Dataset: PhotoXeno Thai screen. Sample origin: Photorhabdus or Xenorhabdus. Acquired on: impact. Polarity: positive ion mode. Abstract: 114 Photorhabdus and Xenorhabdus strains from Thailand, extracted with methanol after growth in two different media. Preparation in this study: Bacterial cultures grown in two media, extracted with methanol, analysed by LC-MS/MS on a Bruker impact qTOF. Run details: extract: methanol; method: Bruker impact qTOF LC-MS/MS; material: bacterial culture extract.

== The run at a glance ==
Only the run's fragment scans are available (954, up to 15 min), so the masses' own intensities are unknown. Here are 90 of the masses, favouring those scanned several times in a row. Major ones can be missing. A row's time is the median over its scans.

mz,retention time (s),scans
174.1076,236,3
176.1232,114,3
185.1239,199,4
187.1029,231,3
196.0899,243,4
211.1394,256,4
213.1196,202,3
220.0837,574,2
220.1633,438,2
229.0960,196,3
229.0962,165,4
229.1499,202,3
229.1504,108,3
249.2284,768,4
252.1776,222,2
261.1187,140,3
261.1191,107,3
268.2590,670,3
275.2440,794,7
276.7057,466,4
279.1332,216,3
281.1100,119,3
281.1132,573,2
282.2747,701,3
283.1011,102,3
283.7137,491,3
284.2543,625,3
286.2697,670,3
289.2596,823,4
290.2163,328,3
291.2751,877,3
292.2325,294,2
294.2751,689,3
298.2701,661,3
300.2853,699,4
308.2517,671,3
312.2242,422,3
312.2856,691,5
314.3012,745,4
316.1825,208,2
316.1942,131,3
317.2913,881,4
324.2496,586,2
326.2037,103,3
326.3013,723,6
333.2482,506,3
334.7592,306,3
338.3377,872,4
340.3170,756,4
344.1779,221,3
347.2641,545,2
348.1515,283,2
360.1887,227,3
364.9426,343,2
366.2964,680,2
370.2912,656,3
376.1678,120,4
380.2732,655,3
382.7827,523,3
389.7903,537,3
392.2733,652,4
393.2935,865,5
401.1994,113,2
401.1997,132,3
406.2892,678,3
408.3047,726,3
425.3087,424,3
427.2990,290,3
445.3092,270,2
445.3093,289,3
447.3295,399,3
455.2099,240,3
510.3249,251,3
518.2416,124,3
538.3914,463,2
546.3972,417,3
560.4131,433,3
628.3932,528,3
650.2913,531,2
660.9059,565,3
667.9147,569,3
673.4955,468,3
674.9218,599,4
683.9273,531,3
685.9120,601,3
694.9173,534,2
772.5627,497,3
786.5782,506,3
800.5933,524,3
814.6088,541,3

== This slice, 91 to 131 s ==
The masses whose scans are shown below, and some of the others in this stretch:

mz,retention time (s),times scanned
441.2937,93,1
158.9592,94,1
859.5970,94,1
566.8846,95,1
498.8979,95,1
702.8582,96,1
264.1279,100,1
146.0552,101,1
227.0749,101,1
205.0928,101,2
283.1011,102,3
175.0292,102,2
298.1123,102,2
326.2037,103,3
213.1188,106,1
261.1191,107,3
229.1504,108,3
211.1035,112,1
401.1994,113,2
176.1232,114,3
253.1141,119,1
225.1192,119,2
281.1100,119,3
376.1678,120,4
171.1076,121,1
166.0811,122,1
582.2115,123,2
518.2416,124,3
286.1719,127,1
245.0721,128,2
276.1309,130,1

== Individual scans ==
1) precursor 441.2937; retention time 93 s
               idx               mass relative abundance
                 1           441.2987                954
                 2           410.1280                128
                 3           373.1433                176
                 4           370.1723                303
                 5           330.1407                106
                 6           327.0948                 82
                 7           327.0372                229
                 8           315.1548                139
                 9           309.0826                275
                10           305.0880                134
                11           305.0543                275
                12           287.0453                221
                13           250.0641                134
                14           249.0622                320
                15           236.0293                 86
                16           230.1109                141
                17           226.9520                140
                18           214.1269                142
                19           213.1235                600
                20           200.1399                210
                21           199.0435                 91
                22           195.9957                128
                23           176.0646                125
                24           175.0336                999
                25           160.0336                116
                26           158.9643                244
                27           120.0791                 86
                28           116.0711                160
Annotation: Fragments with one fitting formula: 116.0711 C5H10NO2+. No confident formula. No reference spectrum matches.

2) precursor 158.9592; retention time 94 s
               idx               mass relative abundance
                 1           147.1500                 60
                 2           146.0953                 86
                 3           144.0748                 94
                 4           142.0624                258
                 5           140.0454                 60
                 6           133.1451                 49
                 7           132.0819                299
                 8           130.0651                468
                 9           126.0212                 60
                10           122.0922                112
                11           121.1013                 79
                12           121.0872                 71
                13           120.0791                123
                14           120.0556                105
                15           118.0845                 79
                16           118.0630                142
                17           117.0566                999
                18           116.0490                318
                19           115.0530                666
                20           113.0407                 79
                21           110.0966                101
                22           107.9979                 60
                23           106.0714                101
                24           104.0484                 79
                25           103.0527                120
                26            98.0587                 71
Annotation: No confident formula. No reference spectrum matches.

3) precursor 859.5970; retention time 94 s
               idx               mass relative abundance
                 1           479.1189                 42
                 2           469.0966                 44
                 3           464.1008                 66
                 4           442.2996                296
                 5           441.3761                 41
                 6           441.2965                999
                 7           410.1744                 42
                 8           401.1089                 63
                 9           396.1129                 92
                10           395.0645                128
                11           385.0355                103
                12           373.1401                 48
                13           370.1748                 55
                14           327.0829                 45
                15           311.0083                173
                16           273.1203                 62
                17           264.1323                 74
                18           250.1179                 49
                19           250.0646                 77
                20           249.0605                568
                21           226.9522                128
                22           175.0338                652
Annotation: Tentative composition C52H84NaO8+. A better scan would help confirm this.
Annotated peaks:
- 175.0338 C8H8NaO3+
- 249.0605 C9H13O8+
- 273.1203 C18H18NaO+

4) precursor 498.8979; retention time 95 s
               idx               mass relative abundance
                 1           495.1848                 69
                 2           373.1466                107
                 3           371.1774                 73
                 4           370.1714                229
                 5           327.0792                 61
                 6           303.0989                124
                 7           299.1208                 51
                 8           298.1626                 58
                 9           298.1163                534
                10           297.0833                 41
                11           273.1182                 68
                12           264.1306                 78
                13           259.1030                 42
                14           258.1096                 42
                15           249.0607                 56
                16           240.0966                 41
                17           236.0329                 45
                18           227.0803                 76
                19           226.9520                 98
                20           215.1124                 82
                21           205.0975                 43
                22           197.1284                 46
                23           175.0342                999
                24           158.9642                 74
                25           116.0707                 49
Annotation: Likely salt cluster ion. A better scan would help confirm this.

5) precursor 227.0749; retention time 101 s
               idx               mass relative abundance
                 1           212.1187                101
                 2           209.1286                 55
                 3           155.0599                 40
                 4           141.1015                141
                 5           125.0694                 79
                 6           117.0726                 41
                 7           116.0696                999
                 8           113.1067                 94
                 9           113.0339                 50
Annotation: Tentatively Tryptophan, NC(Cc1c[nH]c2ccccc12)C(=O)O or a related isomer (C11H12N2O2, [M+Na]+). Another ion of the same compound would help confirm this.
Annotated peaks:
- 116.0696 C5H10NO2+
- 155.0599 C10H7N2+

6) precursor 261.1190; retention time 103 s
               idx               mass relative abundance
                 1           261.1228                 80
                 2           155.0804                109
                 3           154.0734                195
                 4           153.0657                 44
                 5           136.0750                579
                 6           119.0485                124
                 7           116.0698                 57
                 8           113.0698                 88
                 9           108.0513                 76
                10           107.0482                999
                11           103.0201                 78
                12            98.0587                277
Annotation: Likely cyclo(tyrosyl-prolyl), O=C1NC(Cc2ccc(O)cc2)C(=O)N2CCCC12 or a close isomer (C14H16N2O3, [M+H]+).
Annotated peaks:
- 98.0587 C5H8NO+
- 107.0482 C7H7O+
- 113.0698 C5H9N2O+
- 116.0698 C5H10NO2+
- 119.0485 C8H7O+
- 136.0750 C8H10NO+
- 153.0657 C7H9N2O2+
- 155.0804 C7H11N2O2+
- 261.1228 precursor

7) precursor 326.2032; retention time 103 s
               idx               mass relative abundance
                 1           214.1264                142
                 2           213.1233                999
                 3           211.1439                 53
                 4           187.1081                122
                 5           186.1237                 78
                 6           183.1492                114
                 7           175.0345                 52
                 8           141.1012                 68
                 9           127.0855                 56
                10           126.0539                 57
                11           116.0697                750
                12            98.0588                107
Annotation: Tentatively Ile-Pro-Pro, CCC(C)C(N)C(=O)N1CCCC1C(=O)N1CCCC1C(=O)O or a related isomer (C16H27N3O4, [M+H]+).
Annotated peaks:
- 98.0588 C5H8NO+
- 116.0697 C5H10NO2+
- 126.0539 C6H8NO2+
- 127.0855 C6H11N2O+
- 141.1012 C7H13N2O+
- 183.1492 C10H19N2O+
- 186.1237 C8H16N3O2+
- 187.1081 C8H15N2O3+
- 211.1439 C11H19N2O2+
- 213.1233 C10H17N2O3+
Candidates for C16H27N3O4 [M+H]+, with the chance of each:
- 38% Ile-Pro-Pro, CCC(C)C(N)C(=O)N1CCCC1C(=O)N1CCCC1C(=O)O
- 30% Leu-Pro-Pro, CC(C)CC(N)C(=O)N1CCCC1C(=O)N1CCCC1C(=O)O
- 32% something else

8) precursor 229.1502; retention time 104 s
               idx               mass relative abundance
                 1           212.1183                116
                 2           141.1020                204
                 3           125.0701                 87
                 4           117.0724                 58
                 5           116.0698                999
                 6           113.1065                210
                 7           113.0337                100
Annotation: No confident formula. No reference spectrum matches.

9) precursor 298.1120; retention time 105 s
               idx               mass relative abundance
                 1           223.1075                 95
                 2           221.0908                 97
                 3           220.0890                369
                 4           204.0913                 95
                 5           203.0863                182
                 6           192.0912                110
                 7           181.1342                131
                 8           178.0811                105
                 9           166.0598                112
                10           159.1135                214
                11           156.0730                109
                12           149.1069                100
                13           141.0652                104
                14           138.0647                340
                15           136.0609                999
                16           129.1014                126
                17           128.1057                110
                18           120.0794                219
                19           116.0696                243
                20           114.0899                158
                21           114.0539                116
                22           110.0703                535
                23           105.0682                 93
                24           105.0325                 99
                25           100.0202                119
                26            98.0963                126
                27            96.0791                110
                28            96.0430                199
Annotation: Tentative composition C11H16N5O5+. A better scan would help confirm this.
Annotated peaks:
- 96.0430 C5H6NO+
- 96.0791 C6H10N+
- 98.0963 C6H12N+
- 105.0325 C7H5O+
- 105.0682 C8H9+
- 110.0703 C5H8N3+
- 114.0539 C5H8NO2+
- 114.0899 C6H12NO+
- 116.0696 C5H10NO2+
- 120.0794 C8H10N+
- 128.1057 C7H14NO+
- 136.0609 C5H6N5+
- 138.0647 C6H8N3O+
- 141.0652 C6H9N2O2+
- 149.1069 C9H13N2+
- 166.0598 C7H8N3O2+
- 178.0811 C5H12N3O4+
- 220.0890 C7H14N3O5+

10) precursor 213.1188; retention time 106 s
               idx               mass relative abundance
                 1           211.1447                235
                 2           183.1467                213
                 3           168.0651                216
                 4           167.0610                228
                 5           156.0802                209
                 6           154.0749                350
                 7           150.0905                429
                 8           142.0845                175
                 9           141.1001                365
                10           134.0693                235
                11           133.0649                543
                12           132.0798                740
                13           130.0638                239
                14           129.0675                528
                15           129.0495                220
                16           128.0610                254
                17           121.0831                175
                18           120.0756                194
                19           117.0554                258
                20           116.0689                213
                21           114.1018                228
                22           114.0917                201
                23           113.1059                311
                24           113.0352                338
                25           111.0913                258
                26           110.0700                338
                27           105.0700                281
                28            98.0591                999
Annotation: Fragments with one fitting formula: 116.0689 C5H10NO2+, 113.1059 C6H13N2+. No confident formula. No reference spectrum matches.

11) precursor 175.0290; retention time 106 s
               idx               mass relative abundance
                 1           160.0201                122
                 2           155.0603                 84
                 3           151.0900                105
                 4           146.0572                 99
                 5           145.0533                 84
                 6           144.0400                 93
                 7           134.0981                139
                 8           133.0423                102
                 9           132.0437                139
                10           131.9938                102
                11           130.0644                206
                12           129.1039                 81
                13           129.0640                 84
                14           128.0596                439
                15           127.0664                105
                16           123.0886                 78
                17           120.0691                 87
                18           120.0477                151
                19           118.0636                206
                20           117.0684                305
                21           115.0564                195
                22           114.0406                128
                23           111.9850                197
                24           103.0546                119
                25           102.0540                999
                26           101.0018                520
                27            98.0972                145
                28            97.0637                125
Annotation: Fragments with one fitting formula: 102.0540 C4H8NO2+. No confident formula. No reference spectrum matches.

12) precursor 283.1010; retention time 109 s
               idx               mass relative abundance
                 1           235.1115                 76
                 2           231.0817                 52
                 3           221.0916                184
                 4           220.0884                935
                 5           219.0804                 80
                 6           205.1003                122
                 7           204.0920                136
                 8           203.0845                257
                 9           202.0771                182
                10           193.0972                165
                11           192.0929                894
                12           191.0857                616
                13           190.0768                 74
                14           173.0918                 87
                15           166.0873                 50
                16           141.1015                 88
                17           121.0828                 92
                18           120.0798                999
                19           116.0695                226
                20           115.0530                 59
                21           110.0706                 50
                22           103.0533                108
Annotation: The ion is C14H16N2NaO3+. Another ion of the same compound would help confirm this. Some main peaks are unassigned, so the spectrum may be mixed.

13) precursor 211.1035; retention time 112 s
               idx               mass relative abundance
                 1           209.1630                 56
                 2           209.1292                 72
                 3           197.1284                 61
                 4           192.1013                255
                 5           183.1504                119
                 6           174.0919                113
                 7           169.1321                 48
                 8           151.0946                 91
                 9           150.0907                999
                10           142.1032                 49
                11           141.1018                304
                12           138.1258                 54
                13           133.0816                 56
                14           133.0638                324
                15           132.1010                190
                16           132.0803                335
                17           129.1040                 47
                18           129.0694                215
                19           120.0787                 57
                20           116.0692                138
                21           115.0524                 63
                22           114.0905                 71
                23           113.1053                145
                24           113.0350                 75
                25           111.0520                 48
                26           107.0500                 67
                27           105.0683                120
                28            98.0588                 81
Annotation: Fragments with one fitting formula: 116.0692 C5H10NO2+, 113.1053 C6H13N2+. No confident formula. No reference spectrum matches.

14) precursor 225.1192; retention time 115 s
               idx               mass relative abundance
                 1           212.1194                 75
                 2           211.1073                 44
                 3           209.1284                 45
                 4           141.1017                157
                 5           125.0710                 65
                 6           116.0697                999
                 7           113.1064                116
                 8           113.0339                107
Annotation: Tentative composition C11H17N2O3+. A better scan would help confirm this.
Annotated peaks:
- 113.0339 C4H5N2O2+
- 113.1064 C6H13N2+
- 116.0697 C5H10NO2+
- 125.0710 C6H9N2O+
- 141.1017 C7H13N2O+
- 211.1073 C10H15N2O3+

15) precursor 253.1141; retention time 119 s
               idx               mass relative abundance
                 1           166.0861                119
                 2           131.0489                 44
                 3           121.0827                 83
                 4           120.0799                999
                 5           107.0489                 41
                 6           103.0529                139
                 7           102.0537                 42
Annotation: Tentatively Ser-phe, NC(CO)C(=O)NC(Cc1ccccc1)C(=O)O or a related isomer (C12H16N2O4, [M+H]+).
Annotated peaks:
- 102.0537 C4H8NO2+
- 103.0529 C8H7+
- 107.0489 C7H7O+
- 120.0799 C8H10N+
- 131.0489 C9H7O+
- 166.0861 C9H12NO2+

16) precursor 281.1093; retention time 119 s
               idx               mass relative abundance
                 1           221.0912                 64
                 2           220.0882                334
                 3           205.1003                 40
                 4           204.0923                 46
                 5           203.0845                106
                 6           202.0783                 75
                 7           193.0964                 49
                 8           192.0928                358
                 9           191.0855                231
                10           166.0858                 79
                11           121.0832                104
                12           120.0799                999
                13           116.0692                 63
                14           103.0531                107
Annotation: The ion is C13H17N2O5+. A better scan would help confirm this. Some main peaks are unassigned, so the spectrum may be mixed.

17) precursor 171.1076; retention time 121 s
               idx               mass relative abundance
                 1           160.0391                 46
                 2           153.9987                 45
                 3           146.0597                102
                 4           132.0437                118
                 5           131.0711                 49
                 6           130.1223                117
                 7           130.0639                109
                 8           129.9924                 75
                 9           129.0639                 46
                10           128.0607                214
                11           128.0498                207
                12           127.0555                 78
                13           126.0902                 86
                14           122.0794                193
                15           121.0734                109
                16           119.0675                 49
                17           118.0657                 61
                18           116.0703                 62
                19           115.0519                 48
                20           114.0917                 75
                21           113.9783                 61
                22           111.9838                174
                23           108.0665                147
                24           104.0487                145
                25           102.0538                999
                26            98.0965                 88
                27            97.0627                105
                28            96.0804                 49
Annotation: Fragments with one fitting formula: 98.0965 C6H12N+. No confident formula. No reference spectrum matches.

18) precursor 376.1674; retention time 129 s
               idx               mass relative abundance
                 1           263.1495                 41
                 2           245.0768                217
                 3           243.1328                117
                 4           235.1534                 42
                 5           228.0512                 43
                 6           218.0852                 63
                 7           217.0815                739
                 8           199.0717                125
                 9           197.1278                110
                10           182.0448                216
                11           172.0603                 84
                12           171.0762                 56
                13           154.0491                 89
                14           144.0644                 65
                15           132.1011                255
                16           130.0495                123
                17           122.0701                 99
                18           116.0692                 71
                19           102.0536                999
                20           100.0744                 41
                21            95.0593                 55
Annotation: Ion C15H26N3O8+, likely [M+H]+ of C15H25N3O8; structure open. Likely class: Polypeptides.
Annotated peaks:
- 95.0593 C5H7N2+
- 100.0744 C5H10NO+
- 102.0536 C4H8NO2+
- 116.0692 C5H10NO2+
- 122.0701 C6H8N3+
- 130.0495 C5H8NO3+
- 132.1011 C6H14NO2+
- 144.0644 C6H10NO3+
- 154.0491 C7H8NO3+
- 171.0762 C7H11N2O3+
- 172.0603 C7H10NO4+
- 182.0448 C8H8NO4+
- 197.1278 C10H17N2O2+
- 199.0717 C8H11N2O4+
- 217.0815 C8H13N2O5+
- 235.1534 C11H23O5+
- 243.1328 C11H19N2O4+
- 263.1495 C12H23O6+
Candidates for C15H25N3O8 [M+H]+, with the chance of each:
- 7% Asp-Glu-Ile, CCC(C)C(NC(=O)C(CCC(=O)O)NC(=O)C(N)CC(=O)O)C(=O)O
- 6% Asp-Glu-Leu, CC(C)CC(NC(=O)C(CCC(=O)O)NC(=O)C(N)CC(=O)O)C(=O)O
- 87% something else

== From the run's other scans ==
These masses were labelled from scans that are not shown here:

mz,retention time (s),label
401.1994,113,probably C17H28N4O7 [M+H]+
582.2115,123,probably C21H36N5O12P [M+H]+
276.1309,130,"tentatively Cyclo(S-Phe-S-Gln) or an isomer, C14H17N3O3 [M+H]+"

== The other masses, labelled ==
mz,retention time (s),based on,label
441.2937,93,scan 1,unlabelled
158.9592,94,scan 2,unlabelled
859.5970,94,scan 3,tentatively C52H84NaO8+
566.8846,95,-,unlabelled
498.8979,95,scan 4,probably a salt cluster ion
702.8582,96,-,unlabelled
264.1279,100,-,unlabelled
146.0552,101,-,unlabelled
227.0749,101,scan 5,"tentatively Tryptophan or an isomer, C11H12N2O2 [M+Na]+"
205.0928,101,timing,probably [M+H]+ of the molecule that gives 227.0749 (tentatively Tryptophan or an isomer)
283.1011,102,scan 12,probably C14H16N2NaO3+ (the spectrum may be mixed)
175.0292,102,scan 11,unlabelled
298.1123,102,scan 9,tentatively C11H16N5O5+
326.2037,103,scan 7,"tentatively Ile-Pro-Pro or an isomer, C16H27N3O4 [M+H]+"
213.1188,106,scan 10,unlabelled
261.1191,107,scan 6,"likely cyclo(tyrosyl-prolyl) or an isomer, C14H16N2O3 [M+H]+"
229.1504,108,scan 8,unlabelled
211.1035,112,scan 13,unlabelled
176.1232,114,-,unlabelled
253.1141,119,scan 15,"tentatively Ser-phe or an isomer, C12H16N2O4 [M+H]+"
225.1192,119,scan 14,tentatively C11H17N2O3+
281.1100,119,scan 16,probably C13H17N2O5+ (the spectrum may be mixed)
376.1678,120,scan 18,probably C15H25N3O8 [M+H]+
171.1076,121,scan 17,unlabelled
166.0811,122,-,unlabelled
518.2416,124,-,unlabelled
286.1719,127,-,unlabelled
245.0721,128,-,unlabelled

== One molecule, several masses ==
- At 101 s, 2 masses probably come from one molecule, tentatively Tryptophan or an isomer (C11H12N2O2): 227.0749 [M+Na]+ and 205.0928 [M+H]+.